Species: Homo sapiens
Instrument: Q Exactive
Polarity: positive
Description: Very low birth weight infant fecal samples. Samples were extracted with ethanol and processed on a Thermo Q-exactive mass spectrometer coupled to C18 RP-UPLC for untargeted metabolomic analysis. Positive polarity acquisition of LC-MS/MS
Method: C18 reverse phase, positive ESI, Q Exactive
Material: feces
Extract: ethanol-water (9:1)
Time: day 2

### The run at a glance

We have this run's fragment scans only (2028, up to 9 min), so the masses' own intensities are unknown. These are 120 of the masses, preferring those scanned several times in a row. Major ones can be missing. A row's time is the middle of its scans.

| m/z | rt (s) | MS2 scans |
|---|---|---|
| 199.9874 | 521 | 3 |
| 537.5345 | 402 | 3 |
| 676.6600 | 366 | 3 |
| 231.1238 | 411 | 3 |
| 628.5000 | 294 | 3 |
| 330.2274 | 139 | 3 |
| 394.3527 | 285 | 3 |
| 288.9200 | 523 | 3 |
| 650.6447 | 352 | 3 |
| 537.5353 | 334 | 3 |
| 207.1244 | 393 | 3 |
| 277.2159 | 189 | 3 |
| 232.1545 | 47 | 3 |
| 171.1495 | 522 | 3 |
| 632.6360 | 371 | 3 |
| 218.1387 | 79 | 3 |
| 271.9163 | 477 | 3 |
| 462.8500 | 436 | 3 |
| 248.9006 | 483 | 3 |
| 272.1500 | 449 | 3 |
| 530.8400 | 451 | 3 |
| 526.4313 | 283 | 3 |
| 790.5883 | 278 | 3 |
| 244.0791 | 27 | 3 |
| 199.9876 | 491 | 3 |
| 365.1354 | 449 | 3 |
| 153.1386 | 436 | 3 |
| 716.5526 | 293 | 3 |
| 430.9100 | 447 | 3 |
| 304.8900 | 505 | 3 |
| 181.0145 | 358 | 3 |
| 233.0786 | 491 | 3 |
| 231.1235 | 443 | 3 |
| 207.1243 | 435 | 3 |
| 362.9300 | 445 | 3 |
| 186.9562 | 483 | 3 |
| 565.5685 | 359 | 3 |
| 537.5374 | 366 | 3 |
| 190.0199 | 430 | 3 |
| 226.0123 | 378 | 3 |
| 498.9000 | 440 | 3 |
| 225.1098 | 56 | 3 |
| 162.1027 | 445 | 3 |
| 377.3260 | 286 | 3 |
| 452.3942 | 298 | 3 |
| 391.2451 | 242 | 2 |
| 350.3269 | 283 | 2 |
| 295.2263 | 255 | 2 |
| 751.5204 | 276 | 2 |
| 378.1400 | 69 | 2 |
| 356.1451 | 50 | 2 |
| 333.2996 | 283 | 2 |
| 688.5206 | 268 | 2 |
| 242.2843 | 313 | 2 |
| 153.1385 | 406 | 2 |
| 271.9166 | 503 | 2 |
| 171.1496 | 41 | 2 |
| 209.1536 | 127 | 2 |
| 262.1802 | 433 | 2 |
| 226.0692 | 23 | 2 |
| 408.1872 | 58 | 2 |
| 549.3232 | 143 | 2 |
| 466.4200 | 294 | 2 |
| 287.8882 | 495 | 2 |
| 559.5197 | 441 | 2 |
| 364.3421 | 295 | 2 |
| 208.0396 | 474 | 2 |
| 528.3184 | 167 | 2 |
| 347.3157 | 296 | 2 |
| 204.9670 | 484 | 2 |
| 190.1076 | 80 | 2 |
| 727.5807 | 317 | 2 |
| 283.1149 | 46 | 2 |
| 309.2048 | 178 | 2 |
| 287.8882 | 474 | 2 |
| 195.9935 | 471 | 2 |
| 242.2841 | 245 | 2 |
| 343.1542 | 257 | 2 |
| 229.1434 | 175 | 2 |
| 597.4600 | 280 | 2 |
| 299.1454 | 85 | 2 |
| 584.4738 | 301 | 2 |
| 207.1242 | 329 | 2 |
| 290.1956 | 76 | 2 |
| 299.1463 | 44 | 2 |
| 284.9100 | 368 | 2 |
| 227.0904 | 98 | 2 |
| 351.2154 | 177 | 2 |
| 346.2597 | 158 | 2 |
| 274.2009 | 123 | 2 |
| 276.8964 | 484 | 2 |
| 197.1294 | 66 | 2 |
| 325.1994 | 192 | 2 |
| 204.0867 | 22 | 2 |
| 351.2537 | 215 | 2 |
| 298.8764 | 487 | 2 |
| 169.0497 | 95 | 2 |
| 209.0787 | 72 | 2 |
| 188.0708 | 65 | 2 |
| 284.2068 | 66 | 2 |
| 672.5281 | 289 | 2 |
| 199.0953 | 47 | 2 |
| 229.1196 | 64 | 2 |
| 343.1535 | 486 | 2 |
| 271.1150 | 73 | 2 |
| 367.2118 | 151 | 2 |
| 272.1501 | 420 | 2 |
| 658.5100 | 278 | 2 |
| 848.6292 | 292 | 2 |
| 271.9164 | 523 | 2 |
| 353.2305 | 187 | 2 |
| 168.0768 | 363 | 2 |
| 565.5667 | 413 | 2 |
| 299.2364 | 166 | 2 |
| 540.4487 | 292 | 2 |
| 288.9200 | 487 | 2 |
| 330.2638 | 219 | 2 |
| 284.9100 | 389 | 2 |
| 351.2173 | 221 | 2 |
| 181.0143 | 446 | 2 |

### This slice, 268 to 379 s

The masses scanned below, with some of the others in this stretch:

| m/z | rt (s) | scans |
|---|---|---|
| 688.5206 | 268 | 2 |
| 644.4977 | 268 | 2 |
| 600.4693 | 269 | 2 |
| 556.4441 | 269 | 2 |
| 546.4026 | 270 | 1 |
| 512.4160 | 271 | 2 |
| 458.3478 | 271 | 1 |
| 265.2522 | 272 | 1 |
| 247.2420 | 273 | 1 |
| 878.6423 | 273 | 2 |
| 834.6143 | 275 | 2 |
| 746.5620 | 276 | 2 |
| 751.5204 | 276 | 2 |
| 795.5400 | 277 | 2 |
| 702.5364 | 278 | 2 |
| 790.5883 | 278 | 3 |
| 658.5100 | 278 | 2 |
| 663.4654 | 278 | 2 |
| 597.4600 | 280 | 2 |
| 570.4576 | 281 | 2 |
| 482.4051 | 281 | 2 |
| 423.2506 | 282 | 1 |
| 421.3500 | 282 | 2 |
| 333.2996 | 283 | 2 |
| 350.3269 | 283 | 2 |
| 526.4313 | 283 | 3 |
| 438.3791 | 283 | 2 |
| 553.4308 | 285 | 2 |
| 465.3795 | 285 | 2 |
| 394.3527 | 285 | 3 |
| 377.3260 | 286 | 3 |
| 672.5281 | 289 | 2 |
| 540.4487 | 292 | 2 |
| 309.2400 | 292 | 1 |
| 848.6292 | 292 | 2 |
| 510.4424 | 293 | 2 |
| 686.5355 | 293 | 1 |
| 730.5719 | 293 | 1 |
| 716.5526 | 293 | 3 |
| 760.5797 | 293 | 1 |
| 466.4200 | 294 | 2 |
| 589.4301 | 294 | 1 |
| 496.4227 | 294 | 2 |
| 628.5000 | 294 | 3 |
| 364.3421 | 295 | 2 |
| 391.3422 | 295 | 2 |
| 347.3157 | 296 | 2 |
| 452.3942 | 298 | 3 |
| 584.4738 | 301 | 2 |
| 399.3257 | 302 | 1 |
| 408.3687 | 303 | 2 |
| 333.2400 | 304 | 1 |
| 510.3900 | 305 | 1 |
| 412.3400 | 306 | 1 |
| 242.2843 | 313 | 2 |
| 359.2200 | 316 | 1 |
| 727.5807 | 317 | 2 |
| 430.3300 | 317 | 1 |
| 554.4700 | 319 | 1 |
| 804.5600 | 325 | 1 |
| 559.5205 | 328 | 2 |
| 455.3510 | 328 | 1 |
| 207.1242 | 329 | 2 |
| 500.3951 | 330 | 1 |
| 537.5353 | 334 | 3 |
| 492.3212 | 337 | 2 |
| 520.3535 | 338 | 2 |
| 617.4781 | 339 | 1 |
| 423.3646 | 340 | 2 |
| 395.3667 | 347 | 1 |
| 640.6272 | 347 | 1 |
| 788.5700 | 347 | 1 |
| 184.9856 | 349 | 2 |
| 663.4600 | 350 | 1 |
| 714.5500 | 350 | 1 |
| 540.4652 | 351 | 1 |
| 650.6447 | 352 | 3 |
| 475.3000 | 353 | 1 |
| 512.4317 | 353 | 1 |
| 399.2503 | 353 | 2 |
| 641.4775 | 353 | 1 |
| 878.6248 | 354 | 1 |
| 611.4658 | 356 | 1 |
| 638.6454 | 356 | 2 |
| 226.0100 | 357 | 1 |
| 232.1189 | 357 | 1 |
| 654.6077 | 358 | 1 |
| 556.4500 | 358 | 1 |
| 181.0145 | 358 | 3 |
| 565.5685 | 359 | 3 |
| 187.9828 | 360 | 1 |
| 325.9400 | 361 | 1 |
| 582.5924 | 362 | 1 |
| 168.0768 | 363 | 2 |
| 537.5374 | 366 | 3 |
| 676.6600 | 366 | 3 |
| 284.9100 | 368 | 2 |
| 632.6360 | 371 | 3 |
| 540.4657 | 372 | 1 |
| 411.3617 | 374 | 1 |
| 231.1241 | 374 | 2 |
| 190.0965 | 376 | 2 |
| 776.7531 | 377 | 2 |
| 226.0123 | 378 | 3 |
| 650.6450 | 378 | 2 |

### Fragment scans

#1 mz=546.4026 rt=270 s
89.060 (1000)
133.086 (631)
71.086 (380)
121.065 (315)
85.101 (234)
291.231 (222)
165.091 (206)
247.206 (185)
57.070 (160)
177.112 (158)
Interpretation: Ion formula C29H56NO8+; adduct and structure open. Confidence 1.00. Class: Phenol ethers.
Assigned peaks: 57.070 C4H9+ | 71.086 C5H11+ | 85.101 C6H13+ | 121.065 C8H9O+ | 165.091 C10H13O2+ | 247.206 C17H27O+ | 291.231 C19H31O2+

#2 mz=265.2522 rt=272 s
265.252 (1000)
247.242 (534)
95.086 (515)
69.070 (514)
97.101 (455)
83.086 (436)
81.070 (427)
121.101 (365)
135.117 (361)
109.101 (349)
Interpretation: Ion formula C18H33O+; adduct and structure open. Confidence 1.00. Class: Fatty Acyls.
Assigned peaks: 69.070 C5H9+ (C13H24O lost) | 81.070 C6H9+ (C12H24O lost) | 83.086 C6H11+ (C12H22O lost) | 95.086 C7H11+ (C11H22O lost) | 97.101 C7H13+ (C11H20O lost) | 109.101 C8H13+ (C10H20O lost) | 121.101 C9H13+ (C9H20O lost) | 135.117 C10H15+ (C8H18O lost) | 247.242 C18H31+ (H2O lost) | 265.252 C18H33O+ (precursor)

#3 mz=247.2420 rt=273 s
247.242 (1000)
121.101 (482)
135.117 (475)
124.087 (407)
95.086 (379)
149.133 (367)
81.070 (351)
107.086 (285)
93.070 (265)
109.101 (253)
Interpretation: Ion formula C18H31+; adduct and structure open. Confidence 1.00.
Assigned peaks: 81.070 C6H9+ (C12H22 lost) | 93.070 C7H9+ (C11H22 lost) | 95.086 C7H11+ (C11H20 lost) | 107.086 C8H11+ (C10H20 lost) | 109.101 C8H13+ (C10H18 lost) | 121.101 C9H13+ (C9H18 lost) | 135.117 C10H15+ (C8H16 lost) | 149.133 C11H17+ (C7H14 lost) | 247.242 C18H31+ (precursor)

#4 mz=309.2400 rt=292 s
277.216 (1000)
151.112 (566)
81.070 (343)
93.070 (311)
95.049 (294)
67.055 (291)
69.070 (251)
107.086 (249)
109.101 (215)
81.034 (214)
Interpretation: Probably FA 18:3;O methyl ester, C19H32O3, as [M+H]+. Confidence 0.75.
Assigned peaks: 67.055 C5H7+ | 69.070 C5H9+ | 81.034 C5H5O+ | 81.070 C6H9+ | 93.070 C7H9+ | 95.049 C6H7O+ | 107.086 C8H11+ | 109.101 C8H13+ | 151.112 C10H15O+ (C9H18O2 lost) | 277.216 C18H29O2+ (CH4O lost)

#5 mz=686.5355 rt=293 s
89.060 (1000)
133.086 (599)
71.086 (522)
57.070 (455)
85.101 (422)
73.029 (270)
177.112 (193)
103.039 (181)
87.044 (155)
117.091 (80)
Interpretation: [M+NH4]+ of C35H72O11; a weak lead is CCCCCCCCCCCCCCCOCCOCCOCCOCCOCCOCCOCCOCCOCCOCCO or something close to it. A better scan would help confirm this. Confidence 0.50.
Assigned peaks: 57.070 C4H9+ | 71.086 C5H11+ | 73.029 C3H5O2+ | 85.101 C6H13+ | 87.044 C4H7O2+ | 89.060 C4H9O2+ | 103.039 C4H7O3+ | 117.091 C6H13O2+ | 133.086 C6H13O3+ | 177.112 C8H17O4+

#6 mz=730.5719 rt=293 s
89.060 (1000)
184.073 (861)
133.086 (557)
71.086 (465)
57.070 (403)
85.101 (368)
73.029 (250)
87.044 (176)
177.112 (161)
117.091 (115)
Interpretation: Precursor ion composition C41H81NO7P+; no structure assigned.
Assigned peaks: 57.070 C4H9+ | 71.086 C5H11+ | 73.029 C3H5O2+ | 85.101 C6H13+ | 87.044 C4H7O2+ | 117.091 C6H13O2+ | 184.073 C5H15NO4P+

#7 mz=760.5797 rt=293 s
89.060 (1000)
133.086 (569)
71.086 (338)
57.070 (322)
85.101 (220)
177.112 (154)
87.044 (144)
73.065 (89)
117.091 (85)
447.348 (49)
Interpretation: [M+NH4]+ of C38H78O13; a weak lead is CCCCCCCCCCCCCCOCCOCCOCCOCCOCCOCCOCCOCCOCCOCCOCCOCCO or something close to it. Confidence 0.53.
Assigned peaks: 57.070 C4H9+ | 71.086 C5H11+ | 73.065 C4H9O+ | 85.101 C6H13+ | 87.044 C4H7O2+ | 89.060 C4H9O2+ | 117.091 C6H13O2+ | 133.086 C6H13O3+ | 177.112 C8H17O4+

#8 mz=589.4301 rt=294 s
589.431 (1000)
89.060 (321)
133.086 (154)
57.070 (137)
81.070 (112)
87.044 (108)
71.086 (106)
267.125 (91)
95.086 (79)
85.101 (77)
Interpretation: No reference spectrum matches. Candidate ion formulas, none certain: C32H61O9+, score 0.39. By mass alone: 95.086 C7H11+, 89.060 C4H9O2+, 87.044 C4H7O2+, 85.101 C6H13+, 81.070 C6H9+, 71.086 C5H11+, 57.070 C4H9+.

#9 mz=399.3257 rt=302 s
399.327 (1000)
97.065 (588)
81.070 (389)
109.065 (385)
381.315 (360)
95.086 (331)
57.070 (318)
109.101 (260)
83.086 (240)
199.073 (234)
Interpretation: C27H43O2+; most likely C27H42O2 as [M+H]+. No structure assigned. Confidence 0.89. Class: Steroids and steroid derivatives.
Chance of each structure for C27H42O2 [M+H]+: 3-oxocholest-4-en-26-al, CC(C=O)CCCC(C)C1CCC2C3CCC4=CC(=O)CCC4(C)C3CCC12C, p=0.16 | CC(C)CCC(=O)C(C)C1CCC2C3CCC4=CC(=O)CCC4(C)C3CCC12C, p=0.07 | Cholest-4-ene-3,24-dione, CC(C)C(=O)CCC(C)C1CCC2C3CCC4=CC(=O)CCC4(C)C3CCC12C, p=0.06 | C=CC(C)(C)C(O)C(C)C1CCC2C3CCC4=CC(=O)CCC4(C)C3CCC12C, p=0.04 | something else, p=0.67
Assigned peaks: 57.070 C4H9+ | 81.070 C6H9+ | 83.086 C6H11+ | 95.086 C7H11+ | 97.065 C6H9O+ | 109.065 C7H9O+ | 109.101 C8H13+ | 381.315 C27H41O+ (H2O lost) | 399.327 C27H43O2+ (precursor)

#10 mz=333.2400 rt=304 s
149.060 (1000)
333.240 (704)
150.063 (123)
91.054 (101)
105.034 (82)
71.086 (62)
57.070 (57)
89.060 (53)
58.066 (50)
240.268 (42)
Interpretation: Best ion formula, uncertain: C21H33O3+. A better scan would help confirm this. Confidence 0.62.
Assigned peaks: 57.070 C4H9+ | 71.086 C5H11+ | 91.054 C7H7+ | 105.034 C7H5O+ | 149.060 C9H9O2+ (C12H24O lost) | 333.240 C21H33O3+ (precursor)

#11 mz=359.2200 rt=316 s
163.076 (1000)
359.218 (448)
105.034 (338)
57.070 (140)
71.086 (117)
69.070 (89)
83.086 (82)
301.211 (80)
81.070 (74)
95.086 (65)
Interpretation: Best ion formula, uncertain: C22H31O4+. Possibly formed in the source. Confidence 0.67.
Assigned peaks: 57.070 C4H9+ | 69.070 C5H9+ | 71.086 C5H11+ | 81.070 C6H9+ | 83.086 C6H11+ | 95.086 C7H11+ | 105.034 C7H5O+ | 163.076 C10H11O2+ (C12H20O2 lost)

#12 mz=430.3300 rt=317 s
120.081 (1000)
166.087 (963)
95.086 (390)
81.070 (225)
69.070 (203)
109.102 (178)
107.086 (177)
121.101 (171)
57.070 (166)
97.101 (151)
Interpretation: Tentatively the lipid FA 18:1 amide of phenylalanine (C27H43NO3, [M+H]+). Confidence 0.60.
Assigned peaks: 57.070 C4H9+ | 69.070 C5H9+ | 81.070 C6H9+ | 95.086 C7H11+ | 97.101 C7H13+ | 107.086 C8H11+ | 109.102 C8H13+ | 120.081 C8H10N+ | 121.101 C9H13+ | 166.087 C9H12NO2+

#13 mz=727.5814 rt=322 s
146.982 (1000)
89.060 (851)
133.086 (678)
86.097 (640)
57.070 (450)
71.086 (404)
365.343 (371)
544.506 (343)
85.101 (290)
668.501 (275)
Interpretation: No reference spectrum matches. Formula: undetermined. By mass alone: 89.060 C4H9O2+, 86.097 C5H12N+, 85.101 C6H13+, 71.086 C5H11+, 57.070 C4H9+.

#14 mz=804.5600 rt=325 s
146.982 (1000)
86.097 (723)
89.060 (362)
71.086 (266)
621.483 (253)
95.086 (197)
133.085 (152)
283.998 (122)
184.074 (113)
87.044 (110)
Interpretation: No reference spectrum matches. Formula: undetermined. By mass alone: 95.086 C7H11+, 89.060 C4H9O2+, 87.044 C4H7O2+, 86.097 C5H12N+, 71.086 C5H11+.

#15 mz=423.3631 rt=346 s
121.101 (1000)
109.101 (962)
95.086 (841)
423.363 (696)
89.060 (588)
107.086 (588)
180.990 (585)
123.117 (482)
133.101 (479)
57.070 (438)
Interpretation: Best ion formula, uncertain: C30H47O+. Confidence 0.55.
Assigned peaks: 57.070 C4H9+ | 95.086 C7H11+ | 107.086 C8H11+ | 109.101 C8H13+ | 121.101 C9H13+ | 123.117 C9H15+ | 133.101 C10H13+ | 423.363 C30H47O+ (precursor)

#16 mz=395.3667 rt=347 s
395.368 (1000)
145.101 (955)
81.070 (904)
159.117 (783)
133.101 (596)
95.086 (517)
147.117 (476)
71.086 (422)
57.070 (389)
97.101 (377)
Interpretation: C29H47+; most likely C29H50O2 as [M+H-2H2O]+. No structure assigned. Confidence 0.86. Class: Steroids and steroid derivatives.
Assigned peaks: 57.070 C4H9+ | 71.086 C5H11+ | 81.070 C6H9+ | 95.086 C7H11+ | 97.101 C7H13+ | 133.101 C10H13+ | 145.101 C11H13+ | 147.117 C11H15+ | 159.117 C12H15+ | 395.368 C29H47+ (precursor)

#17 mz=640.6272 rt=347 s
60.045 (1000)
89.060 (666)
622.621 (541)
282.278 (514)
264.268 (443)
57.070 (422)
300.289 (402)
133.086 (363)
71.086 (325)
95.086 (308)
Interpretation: Tentatively the lipid Cer 40:0;O3 (C40H81NO4, [M+H]+). Confidence 0.59.
Assigned peaks: 57.070 C4H9+ | 60.045 C2H6NO+ | 71.086 C5H11+ | 95.086 C7H11+ | 264.268 C18H34N+ | 282.278 C18H36NO+ | 300.289 C18H38NO2+

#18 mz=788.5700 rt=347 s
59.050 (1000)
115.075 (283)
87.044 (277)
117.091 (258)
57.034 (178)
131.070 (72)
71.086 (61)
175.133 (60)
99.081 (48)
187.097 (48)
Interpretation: Best ion formula, uncertain: C39H82NO14+. Confidence 0.66.
Assigned peaks: 57.034 C3H5O+ | 59.050 C3H7O+ | 71.086 C5H11+ | 87.044 C4H7O2+ | 99.081 C6H11O+ | 115.075 C6H11O2+ | 117.091 C6H13O2+ | 131.070 C6H11O3+ | 175.133 C9H19O3+ | 187.097 C9H15O4+

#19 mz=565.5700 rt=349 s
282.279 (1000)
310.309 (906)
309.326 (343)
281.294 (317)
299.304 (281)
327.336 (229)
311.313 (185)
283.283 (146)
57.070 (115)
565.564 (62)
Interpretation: [M+H]+ of C36H72N2O2; probably N-[2-(hexadecanoylamino)ethyl]octadecanamide, CCCCCCCCCCCCCCCCCC(=O)NCCNC(=O)CCCCCCCCCCCCCCC or a near isomer. Confidence 0.73. Class: Fatty Acyls.
Assigned peaks: 57.070 C4H9+ | 281.294 C18H37N2+ | 282.279 C18H36NO+ | 299.304 C18H39N2O+ | 309.326 C20H41N2+ | 310.309 C20H40NO+ | 327.336 C20H43N2O+ | 565.564 C36H73N2O2+ (precursor)

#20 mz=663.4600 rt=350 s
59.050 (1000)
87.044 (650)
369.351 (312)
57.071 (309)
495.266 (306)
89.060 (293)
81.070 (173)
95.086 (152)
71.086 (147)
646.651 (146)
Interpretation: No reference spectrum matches. Formula: undetermined. By mass alone: 95.086 C7H11+, 89.060 C4H9O2+, 87.044 C4H7O2+, 81.070 C6H9+, 71.086 C5H11+, 59.050 C3H7O+, 57.071 C4H9+.

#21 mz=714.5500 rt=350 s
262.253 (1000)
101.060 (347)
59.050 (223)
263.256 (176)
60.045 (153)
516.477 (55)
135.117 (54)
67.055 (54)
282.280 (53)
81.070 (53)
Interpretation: Tentatively the lipid HexCer 34:2;O3 (C40H75NO9, [M+H]+). Confidence 0.61.
Assigned peaks: 59.050 C3H7O+ | 60.045 C2H6NO+ | 67.055 C5H7+ | 81.070 C6H9+ | 101.060 C5H9O2+ | 135.117 C10H15+ | 262.253 C18H32N+ | 282.280 C18H36NO+ | 516.477 C34H62NO2+ (C6H14O7 lost)

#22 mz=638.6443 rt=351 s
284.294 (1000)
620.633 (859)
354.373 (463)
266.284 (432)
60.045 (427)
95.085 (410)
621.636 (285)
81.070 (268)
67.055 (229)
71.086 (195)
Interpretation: Tentatively the lipid Cer 41:0;O2 (C41H83NO3, [M+H]+). Confidence 0.62.
Assigned peaks: 60.045 C2H6NO+ | 67.055 C5H7+ | 71.086 C5H11+ | 81.070 C6H9+ | 95.085 C7H11+ | 266.284 C18H36N+ | 284.294 C18H38NO+ | 354.373 C23H48NO+ | 620.633 C41H82NO2+ (H2O lost)

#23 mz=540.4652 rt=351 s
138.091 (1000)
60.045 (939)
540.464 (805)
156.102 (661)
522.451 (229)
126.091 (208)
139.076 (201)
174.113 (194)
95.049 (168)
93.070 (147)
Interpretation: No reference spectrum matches. Candidate ion formulas, none certain: C32H62NO5+, score 0.82. Top candidate: [M+H]+ of C32H61NO5. Assuming C32H62NO5+: fragment formulas: 522.451 C32H60NO4+, 174.113 C8H16NO3+, 156.102 C8H14NO2+, 139.076 C8H11O2+, 138.091 C8H12NO+, 126.091 C7H12NO+, 95.049 C6H7O+, 93.070 C7H9+, 60.045 C2H6NO+.

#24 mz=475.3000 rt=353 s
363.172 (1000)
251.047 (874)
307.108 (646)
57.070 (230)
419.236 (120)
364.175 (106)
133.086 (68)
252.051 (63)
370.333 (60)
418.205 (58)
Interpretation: C28H44O4P+; most likely C28H43O4P as [M+H]+. No structure assigned. Confidence 0.88. Class: Organic phosphoric acids and derivatives.
Assigned peaks: 57.070 C4H9+ | 251.047 C12H12O4P+ | 307.108 C16H20O4P+ (C12H24 lost) | 363.172 C20H28O4P+ (C8H16 lost) | 419.236 C24H36O4P+ (C4H8 lost)

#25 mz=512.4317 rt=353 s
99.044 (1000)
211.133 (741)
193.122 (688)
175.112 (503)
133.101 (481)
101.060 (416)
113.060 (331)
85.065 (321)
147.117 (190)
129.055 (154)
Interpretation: C30H58NO5+; most likely C30H54O5 as [M+NH4]+. No structure assigned. Confidence 0.77.
Assigned peaks: 85.065 C5H9O+ | 99.044 C5H7O2+ | 101.060 C5H9O2+ | 113.060 C6H9O2+ | 129.055 C6H9O3+ | 133.101 C10H13+ | 147.117 C11H15+ | 175.112 C12H15O+ | 193.122 C12H17O2+ | 211.133 C12H19O3+

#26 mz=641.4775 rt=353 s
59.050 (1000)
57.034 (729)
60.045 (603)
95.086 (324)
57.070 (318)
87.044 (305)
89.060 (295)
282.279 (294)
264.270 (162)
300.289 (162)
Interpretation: Best ion formula, uncertain: C38H66NaO6+. Another ion of the same compound would help confirm this. Confidence 0.57.
Assigned peaks: 57.034 C3H5O+ | 57.070 C4H9+ | 59.050 C3H7O+ | 87.044 C4H7O2+ | 95.086 C7H11+

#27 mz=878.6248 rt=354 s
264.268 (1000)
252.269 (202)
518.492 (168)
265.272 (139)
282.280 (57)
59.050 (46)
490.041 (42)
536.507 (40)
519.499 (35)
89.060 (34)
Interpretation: Tentatively the lipid Hex2Cer 34:1;O3 (C46H87NO14, [M+H]+). Confidence 0.71.
Assigned peaks: 59.050 C3H7O+ | 252.269 C17H34N+ | 264.268 C18H34N+ | 282.280 C18H36NO+ | 518.492 C34H64NO2+ | 536.507 C34H66NO3+

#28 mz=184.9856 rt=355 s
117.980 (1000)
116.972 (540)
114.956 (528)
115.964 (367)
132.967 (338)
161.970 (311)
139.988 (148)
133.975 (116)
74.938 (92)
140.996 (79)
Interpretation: Likely inorganic or metal-containing ion. Confidence 0.80.

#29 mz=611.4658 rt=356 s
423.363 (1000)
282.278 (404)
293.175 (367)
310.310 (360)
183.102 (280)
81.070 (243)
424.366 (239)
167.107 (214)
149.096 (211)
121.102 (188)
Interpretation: Best ion formula, uncertain: C39H63O5+. This spectrum alone may not be enough to confirm it. Confidence 0.50.
Assigned peaks: 81.070 C6H9+ | 121.102 C9H13+ | 149.096 C10H13O+ | 167.107 C10H15O2+ | 183.102 C10H15O3+ | 293.175 C17H25O4+ | 423.363 C30H47O+ (C9H16O4 lost)

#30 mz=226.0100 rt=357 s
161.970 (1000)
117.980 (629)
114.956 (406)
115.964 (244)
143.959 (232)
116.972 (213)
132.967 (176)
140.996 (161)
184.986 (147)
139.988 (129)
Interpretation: Likely inorganic or metal-containing ion. Confidence 0.80.

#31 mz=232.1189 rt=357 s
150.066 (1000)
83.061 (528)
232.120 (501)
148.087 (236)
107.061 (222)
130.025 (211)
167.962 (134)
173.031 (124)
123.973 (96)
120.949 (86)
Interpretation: C11H14N5O+; most likely C11H13N5O as [M+H]+. No structure assigned. Confidence 0.84.
Assigned peaks: 83.061 C4H7N2+ (C7H7N3O lost) | 107.061 C6H7N2+ (C5H7N3O lost) | 148.087 C8H10N3+ (C3H4N2O lost) | 150.066 C7H8N3O+ (C4H6N2 lost) | 232.120 C11H14N5O+ (precursor)

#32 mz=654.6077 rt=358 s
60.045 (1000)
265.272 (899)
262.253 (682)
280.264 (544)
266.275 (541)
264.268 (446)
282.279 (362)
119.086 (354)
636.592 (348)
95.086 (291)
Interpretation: C40H80NO5+; most likely C40H79NO5 as [M+H]+. No structure assigned. Confidence 0.93. Class: Sphingolipids.
Assigned peaks: 60.045 C2H6NO+ | 95.086 C7H11+ | 119.086 C9H11+ | 262.253 C18H32N+ | 264.268 C18H34N+ | 280.264 C18H34NO+ | 282.279 C18H36NO+ | 636.592 C40H78NO4+ (H2O lost)

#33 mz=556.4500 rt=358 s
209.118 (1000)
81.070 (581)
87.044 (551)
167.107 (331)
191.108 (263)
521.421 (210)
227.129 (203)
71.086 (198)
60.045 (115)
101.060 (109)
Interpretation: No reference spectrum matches. Formula: undetermined. By mass alone: 87.044 C4H7O2+, 81.070 C6H9+, 71.086 C5H11+, 60.045 C2H6NO+.

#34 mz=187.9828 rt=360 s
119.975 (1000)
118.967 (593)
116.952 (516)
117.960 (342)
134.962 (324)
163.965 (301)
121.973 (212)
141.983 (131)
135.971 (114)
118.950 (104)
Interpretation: Likely inorganic or metal-containing ion. Confidence 0.80.

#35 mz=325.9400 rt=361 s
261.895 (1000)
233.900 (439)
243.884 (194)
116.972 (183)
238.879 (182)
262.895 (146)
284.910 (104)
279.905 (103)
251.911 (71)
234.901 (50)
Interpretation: Likely inorganic or metal-containing ion. Confidence 0.80.

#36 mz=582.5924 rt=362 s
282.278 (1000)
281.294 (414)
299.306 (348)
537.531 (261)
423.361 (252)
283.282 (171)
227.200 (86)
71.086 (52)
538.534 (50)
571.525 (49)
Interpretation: Best ion formula, uncertain: C36H76N3O2+. Confidence 0.58.
Chance of each structure for C36H72N2O2 [M+NH4]+: N-[2-(hexadecanoylamino)ethyl]octadecanamide, CCCCCCCCCCCCCCCCCC(=O)NCCNC(=O)CCCCCCCCCCCCCCC, p=0.16 | something else, p=0.84
Assigned peaks: 71.086 C5H11+ | 227.200 C14H27O2+ | 281.294 C18H37N2+ | 282.278 C18H36NO+ | 299.306 C18H39N2O+

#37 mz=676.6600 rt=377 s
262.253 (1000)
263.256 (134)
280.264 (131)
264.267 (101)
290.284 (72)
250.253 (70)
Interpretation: Tentatively the lipid Cer 44:2;O2 (C44H85NO3, [M+H]+). Confidence 0.65.
Assigned peaks: 250.253 C17H32N+ | 262.253 C18H32N+ | 264.267 C18H34N+ | 280.264 C18H34NO+ | 290.284 C20H36N+

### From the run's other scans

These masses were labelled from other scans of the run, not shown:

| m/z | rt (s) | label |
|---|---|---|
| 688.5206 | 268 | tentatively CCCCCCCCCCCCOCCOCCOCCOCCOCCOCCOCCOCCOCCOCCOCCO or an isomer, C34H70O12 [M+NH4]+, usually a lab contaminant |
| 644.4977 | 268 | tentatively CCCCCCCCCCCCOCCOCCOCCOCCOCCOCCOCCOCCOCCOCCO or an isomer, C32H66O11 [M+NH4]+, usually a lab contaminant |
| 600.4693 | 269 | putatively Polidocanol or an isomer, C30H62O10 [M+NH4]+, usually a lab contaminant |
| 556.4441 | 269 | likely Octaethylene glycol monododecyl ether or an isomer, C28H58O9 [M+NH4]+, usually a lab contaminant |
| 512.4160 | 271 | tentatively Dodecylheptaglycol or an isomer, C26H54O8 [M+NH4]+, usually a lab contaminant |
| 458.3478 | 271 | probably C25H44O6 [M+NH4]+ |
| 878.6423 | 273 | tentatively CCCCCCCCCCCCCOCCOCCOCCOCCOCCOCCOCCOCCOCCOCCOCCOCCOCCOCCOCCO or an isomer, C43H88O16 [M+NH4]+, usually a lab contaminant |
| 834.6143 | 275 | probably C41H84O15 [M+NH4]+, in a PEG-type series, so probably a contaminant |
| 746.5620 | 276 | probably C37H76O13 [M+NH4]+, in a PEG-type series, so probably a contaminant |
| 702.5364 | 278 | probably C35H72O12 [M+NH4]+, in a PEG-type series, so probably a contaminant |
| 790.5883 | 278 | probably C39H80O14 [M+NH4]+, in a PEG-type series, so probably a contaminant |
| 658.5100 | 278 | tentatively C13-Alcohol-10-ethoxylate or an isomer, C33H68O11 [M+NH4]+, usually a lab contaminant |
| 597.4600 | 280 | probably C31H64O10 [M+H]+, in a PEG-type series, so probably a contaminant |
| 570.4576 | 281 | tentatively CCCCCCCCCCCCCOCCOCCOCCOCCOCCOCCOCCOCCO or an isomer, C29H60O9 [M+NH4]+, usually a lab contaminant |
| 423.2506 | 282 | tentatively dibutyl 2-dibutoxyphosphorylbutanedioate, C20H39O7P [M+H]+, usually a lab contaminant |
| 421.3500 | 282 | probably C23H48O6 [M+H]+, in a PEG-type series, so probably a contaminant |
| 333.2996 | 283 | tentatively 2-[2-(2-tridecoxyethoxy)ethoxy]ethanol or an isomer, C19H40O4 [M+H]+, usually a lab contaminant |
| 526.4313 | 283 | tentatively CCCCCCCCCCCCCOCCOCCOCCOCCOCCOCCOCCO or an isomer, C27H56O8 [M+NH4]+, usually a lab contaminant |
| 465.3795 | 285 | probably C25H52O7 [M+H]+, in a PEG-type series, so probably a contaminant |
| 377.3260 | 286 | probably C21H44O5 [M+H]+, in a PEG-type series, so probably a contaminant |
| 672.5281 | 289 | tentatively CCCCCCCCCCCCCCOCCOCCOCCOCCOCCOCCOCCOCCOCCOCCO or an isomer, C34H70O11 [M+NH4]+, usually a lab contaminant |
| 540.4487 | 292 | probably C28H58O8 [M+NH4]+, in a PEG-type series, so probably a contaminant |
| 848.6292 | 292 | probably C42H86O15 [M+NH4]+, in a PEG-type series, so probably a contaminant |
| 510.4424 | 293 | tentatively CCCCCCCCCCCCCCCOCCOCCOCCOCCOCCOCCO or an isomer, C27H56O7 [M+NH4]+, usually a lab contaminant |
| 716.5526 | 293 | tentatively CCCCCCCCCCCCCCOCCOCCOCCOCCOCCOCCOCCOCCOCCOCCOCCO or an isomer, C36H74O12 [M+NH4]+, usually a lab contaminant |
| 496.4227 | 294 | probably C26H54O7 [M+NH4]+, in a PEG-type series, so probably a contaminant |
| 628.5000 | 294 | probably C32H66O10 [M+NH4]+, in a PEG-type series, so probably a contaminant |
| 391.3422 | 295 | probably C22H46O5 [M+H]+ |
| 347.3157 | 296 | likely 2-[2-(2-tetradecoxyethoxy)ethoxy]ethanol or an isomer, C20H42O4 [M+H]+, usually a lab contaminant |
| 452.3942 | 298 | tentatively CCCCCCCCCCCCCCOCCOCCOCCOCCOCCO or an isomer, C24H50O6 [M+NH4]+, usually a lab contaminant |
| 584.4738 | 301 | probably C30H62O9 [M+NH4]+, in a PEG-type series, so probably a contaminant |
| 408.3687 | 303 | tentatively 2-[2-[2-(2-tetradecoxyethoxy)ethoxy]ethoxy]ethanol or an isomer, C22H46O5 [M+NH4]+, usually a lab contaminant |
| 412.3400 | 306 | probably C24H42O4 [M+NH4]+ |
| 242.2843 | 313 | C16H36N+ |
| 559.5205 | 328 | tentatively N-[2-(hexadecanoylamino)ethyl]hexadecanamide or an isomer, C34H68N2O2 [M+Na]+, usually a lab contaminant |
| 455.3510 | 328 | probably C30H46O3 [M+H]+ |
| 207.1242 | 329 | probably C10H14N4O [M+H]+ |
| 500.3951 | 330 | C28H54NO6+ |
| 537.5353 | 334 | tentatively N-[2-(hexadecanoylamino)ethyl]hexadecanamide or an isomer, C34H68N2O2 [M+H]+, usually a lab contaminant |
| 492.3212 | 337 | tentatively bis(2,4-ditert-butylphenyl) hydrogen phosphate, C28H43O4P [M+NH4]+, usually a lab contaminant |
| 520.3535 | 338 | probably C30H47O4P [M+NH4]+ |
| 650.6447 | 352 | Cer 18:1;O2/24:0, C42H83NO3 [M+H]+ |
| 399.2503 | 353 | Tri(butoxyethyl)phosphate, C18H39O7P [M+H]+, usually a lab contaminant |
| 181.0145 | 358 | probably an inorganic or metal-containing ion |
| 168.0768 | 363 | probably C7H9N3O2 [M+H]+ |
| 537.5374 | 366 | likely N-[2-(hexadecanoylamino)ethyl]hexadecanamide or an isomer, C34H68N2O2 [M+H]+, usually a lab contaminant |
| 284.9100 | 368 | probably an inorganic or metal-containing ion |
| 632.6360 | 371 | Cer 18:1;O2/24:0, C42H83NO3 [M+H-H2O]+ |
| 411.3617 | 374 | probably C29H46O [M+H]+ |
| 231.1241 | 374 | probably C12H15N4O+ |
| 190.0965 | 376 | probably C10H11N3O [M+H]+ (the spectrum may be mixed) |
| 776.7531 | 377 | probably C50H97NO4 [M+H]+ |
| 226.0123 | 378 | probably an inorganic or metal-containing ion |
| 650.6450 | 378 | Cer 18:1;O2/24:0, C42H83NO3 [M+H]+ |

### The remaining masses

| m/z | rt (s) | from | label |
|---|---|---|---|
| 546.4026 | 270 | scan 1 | C29H56NO8+, in a PEG-type series, so probably a contaminant |
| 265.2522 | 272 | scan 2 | C18H33O+ |
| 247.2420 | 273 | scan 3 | C18H31+ |
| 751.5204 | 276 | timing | probably [M+Na]+ of the molecule that gives 746.5620 (C37H76O13), in a PEG-type series, so probably a contaminant |
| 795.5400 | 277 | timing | probably [M+Na]+ of the molecule that gives 790.5883 (C39H80O14), in a PEG-type series, so probably a contaminant |
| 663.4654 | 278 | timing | probably [M+Na]+ of the molecule that gives 658.5100 (tentatively C13-Alcohol-10-ethoxylate or an isomer), usually a lab contaminant |
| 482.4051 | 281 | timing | probably [M+NH4]+ of the molecule that gives 465.3795 (C25H52O7), in a PEG-type series, so probably a contaminant |
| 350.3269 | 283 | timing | probably [M+NH4]+ of the molecule that gives 333.2996 (tentatively 2-[2-(2-tridecoxyethoxy)ethoxy]ethanol or an isomer), usually a lab contaminant |
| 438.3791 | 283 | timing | probably [M+NH4]+ of the molecule that gives 421.3500 (C23H48O6), in a PEG-type series, so probably a contaminant |
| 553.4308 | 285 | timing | probably [M+H]+ of the molecule that gives 570.4576 (tentatively CCCCCCCCCCCCCOCCOCCOCCOCCOCCOCCOCCOCCO or an isomer), usually a lab contaminant |
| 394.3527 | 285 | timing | probably [M+NH4]+ of the molecule that gives 377.3260 (C21H44O5), in a PEG-type series, so probably a contaminant |
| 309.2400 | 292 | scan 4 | likely FA 18:3;O methyl ester, C19H32O3 [M+H]+ |
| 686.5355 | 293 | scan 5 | tentatively CCCCCCCCCCCCCCCOCCOCCOCCOCCOCCOCCOCCOCCOCCOCCO or an isomer, C35H72O11 [M+NH4]+, usually a lab contaminant |
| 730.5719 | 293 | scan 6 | C41H81NO7P+ |
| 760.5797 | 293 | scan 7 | tentatively CCCCCCCCCCCCCCOCCOCCOCCOCCOCCOCCOCCOCCOCCOCCOCCOCCO or an isomer, C38H78O13 [M+NH4]+, usually a lab contaminant |
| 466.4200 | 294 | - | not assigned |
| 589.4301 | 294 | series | probably an ethoxylated polymer, in a series with steps of C2H4O |
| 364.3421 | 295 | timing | probably [M+NH4]+ of the molecule that gives 347.3157 (likely 2-[2-(2-tetradecoxyethoxy)ethoxy]ethanol or an isomer), usually a lab contaminant |
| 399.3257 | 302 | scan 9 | probably C27H42O2 [M+H]+ |
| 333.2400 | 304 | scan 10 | tentatively C21H33O3+ |
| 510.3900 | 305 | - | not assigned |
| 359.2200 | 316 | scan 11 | tentatively C22H31O4+ |
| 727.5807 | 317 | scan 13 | not assigned |
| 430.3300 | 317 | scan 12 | tentatively FA 18:1 amide of phenylalanine, C27H43NO3 [M+H]+ |
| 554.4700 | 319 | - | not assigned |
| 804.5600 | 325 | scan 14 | not assigned |
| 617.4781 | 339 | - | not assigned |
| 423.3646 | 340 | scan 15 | tentatively C30H47O+ |
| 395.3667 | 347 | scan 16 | probably C29H50O2 [M+H-2H2O]+ |
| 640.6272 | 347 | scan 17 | tentatively Cer 40:0;O3, C40H81NO4 [M+H]+ |
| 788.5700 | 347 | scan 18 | tentatively C39H82NO14+ |
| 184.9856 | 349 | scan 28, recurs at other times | probably an inorganic or metal-containing ion (perhaps background, or a peak's tail) |
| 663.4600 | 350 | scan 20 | not assigned |
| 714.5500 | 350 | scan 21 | tentatively HexCer 34:2;O3, C40H75NO9 [M+H]+ |
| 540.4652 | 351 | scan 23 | not assigned |
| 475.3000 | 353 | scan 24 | probably C28H43O4P [M+H]+ |
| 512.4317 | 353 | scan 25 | probably C30H54O5 [M+NH4]+ |
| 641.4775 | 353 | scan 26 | tentatively C38H66NaO6+ |
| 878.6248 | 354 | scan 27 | tentatively Hex2Cer 34:1;O3, C46H87NO14 [M+H]+ |
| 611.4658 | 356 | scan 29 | tentatively C39H63O5+ |
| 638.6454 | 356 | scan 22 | tentatively Cer 41:0;O2, C41H83NO3 [M+H]+ |
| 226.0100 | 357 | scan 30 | probably an inorganic or metal-containing ion |
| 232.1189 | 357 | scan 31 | probably C11H13N5O [M+H]+ |
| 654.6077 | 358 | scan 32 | probably C40H79NO5 [M+H]+ |
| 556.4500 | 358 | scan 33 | not assigned |
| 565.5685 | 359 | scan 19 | likely N-[2-(hexadecanoylamino)ethyl]octadecanamide or an isomer, C36H72N2O2 [M+H]+, usually a lab contaminant |
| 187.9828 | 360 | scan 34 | probably an inorganic or metal-containing ion |
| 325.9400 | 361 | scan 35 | probably an inorganic or metal-containing ion |
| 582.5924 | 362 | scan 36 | tentatively C36H76N3O2+ |
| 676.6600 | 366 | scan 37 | tentatively Cer 44:2;O2, C44H85NO3 [M+H]+ |
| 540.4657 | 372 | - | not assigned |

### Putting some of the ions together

- At 276 s, 2 masses probably come from one molecule, C37H76O13, in a PEG-type series, so probably a contaminant: 746.5620 [M+NH4]+ and 751.5204 [M+Na]+.
- At 278 s, 2 masses probably come from one molecule, C39H80O14, in a PEG-type series, so probably a contaminant: 790.5883 [M+NH4]+ and 795.5400 [M+Na]+.
- At 278 s, 2 masses probably come from one molecule, tentatively C13-Alcohol-10-ethoxylate or an isomer (C33H68O11), usually a lab contaminant: 658.5100 [M+NH4]+ and 663.4654 [M+Na]+.
- At 281 s, 2 masses probably come from one molecule, tentatively CCCCCCCCCCCCCOCCOCCOCCOCCOCCOCCOCCOCCO or an isomer (C29H60O9), usually a lab contaminant: 570.4576 [M+NH4]+ and 553.4308 [M+H]+.
- At 282 s, 2 masses probably come from one molecule, C23H48O6, in a PEG-type series, so probably a contaminant: 421.3500 [M+H]+ and 438.3791 [M+NH4]+.
- At 283 s, 2 masses probably come from one molecule, tentatively 2-[2-(2-tridecoxyethoxy)ethoxy]ethanol or an isomer (C19H40O4), usually a lab contaminant: 333.2996 [M+H]+ and 350.3269 [M+NH4]+.
- At 285 s, 2 masses probably come from one molecule, C25H52O7, in a PEG-type series, so probably a contaminant: 465.3795 [M+H]+ and 482.4051 [M+NH4]+.
- At 286 s, 2 masses probably come from one molecule, C21H44O5, in a PEG-type series, so probably a contaminant: 377.3260 [M+H]+ and 394.3527 [M+NH4]+.
- At 296 s, 2 masses probably come from one molecule, likely 2-[2-(2-tetradecoxyethoxy)ethoxy]ethanol or an isomer (C20H42O4), usually a lab contaminant: 347.3157 [M+H]+ and 364.3421 [M+NH4]+.